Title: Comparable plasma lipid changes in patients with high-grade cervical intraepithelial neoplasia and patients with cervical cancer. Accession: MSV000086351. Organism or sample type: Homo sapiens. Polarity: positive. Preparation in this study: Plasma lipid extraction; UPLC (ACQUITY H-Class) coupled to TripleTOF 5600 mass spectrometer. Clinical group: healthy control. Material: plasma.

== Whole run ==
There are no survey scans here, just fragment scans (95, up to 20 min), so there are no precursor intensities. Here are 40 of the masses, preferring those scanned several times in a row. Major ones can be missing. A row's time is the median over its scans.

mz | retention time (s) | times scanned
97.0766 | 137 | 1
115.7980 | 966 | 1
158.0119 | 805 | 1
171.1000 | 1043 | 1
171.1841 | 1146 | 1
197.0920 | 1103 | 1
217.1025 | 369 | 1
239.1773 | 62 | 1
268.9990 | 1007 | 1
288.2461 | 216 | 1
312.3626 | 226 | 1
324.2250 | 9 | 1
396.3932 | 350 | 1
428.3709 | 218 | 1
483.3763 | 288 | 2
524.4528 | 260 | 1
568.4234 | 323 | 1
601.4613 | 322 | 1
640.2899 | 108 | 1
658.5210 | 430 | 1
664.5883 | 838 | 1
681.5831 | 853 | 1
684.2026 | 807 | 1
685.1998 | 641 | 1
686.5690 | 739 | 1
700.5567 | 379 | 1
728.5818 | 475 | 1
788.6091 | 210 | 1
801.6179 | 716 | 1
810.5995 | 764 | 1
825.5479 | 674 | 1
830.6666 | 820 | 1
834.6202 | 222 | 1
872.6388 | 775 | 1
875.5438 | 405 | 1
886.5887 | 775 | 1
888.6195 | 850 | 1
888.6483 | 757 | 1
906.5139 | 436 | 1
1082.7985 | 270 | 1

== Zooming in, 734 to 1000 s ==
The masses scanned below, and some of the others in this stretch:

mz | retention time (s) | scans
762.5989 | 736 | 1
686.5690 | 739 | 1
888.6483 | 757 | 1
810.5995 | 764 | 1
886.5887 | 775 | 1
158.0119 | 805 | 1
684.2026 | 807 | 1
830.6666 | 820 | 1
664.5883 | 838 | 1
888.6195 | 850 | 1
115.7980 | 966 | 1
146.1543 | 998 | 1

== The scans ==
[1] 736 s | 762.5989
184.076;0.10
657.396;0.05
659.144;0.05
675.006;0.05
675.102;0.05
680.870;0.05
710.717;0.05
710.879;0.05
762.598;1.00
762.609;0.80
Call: C42H85NO8P+; most likely C42H84NO8P as [M+H]+. No structure assigned.

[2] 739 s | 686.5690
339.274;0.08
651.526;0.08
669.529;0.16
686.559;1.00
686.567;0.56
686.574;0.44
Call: Tentative composition C43H76NO5+. A better scan would help confirm this.

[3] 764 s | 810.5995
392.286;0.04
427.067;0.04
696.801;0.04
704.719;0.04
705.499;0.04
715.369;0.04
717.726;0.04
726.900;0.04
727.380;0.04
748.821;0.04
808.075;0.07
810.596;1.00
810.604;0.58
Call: Tentative composition C46H85NO8P+.

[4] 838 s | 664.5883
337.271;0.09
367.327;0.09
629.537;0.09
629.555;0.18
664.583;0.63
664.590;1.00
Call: C41H78NO5+; most likely C41H74O5 as [M+NH4]+. No structure assigned.
Fragment ions:
m/z 664.590 C41H78NO5+ (precursor)
m/z 664.583 C41H78NO5+ (precursor)
m/z 629.555 C41H73O4+ (H2O + NH3 lost)
m/z 337.271 C21H37O3+

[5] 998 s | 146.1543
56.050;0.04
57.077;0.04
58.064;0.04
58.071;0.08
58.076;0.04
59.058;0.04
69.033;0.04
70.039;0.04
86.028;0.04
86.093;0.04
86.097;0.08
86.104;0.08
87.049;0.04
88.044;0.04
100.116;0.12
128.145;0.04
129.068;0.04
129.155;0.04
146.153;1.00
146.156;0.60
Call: Tentative composition C8H20NO+.

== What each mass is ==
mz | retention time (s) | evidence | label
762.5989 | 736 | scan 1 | probably C42H84NO8P [M+H]+
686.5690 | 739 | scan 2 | tentatively C43H76NO5+
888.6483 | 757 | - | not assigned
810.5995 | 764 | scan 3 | tentatively C46H85NO8P+
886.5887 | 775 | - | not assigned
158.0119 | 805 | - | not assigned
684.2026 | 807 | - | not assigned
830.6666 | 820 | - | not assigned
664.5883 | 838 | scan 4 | probably C41H74O5 [M+NH4]+
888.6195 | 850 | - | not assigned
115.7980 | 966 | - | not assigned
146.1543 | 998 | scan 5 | tentatively C8H20NO+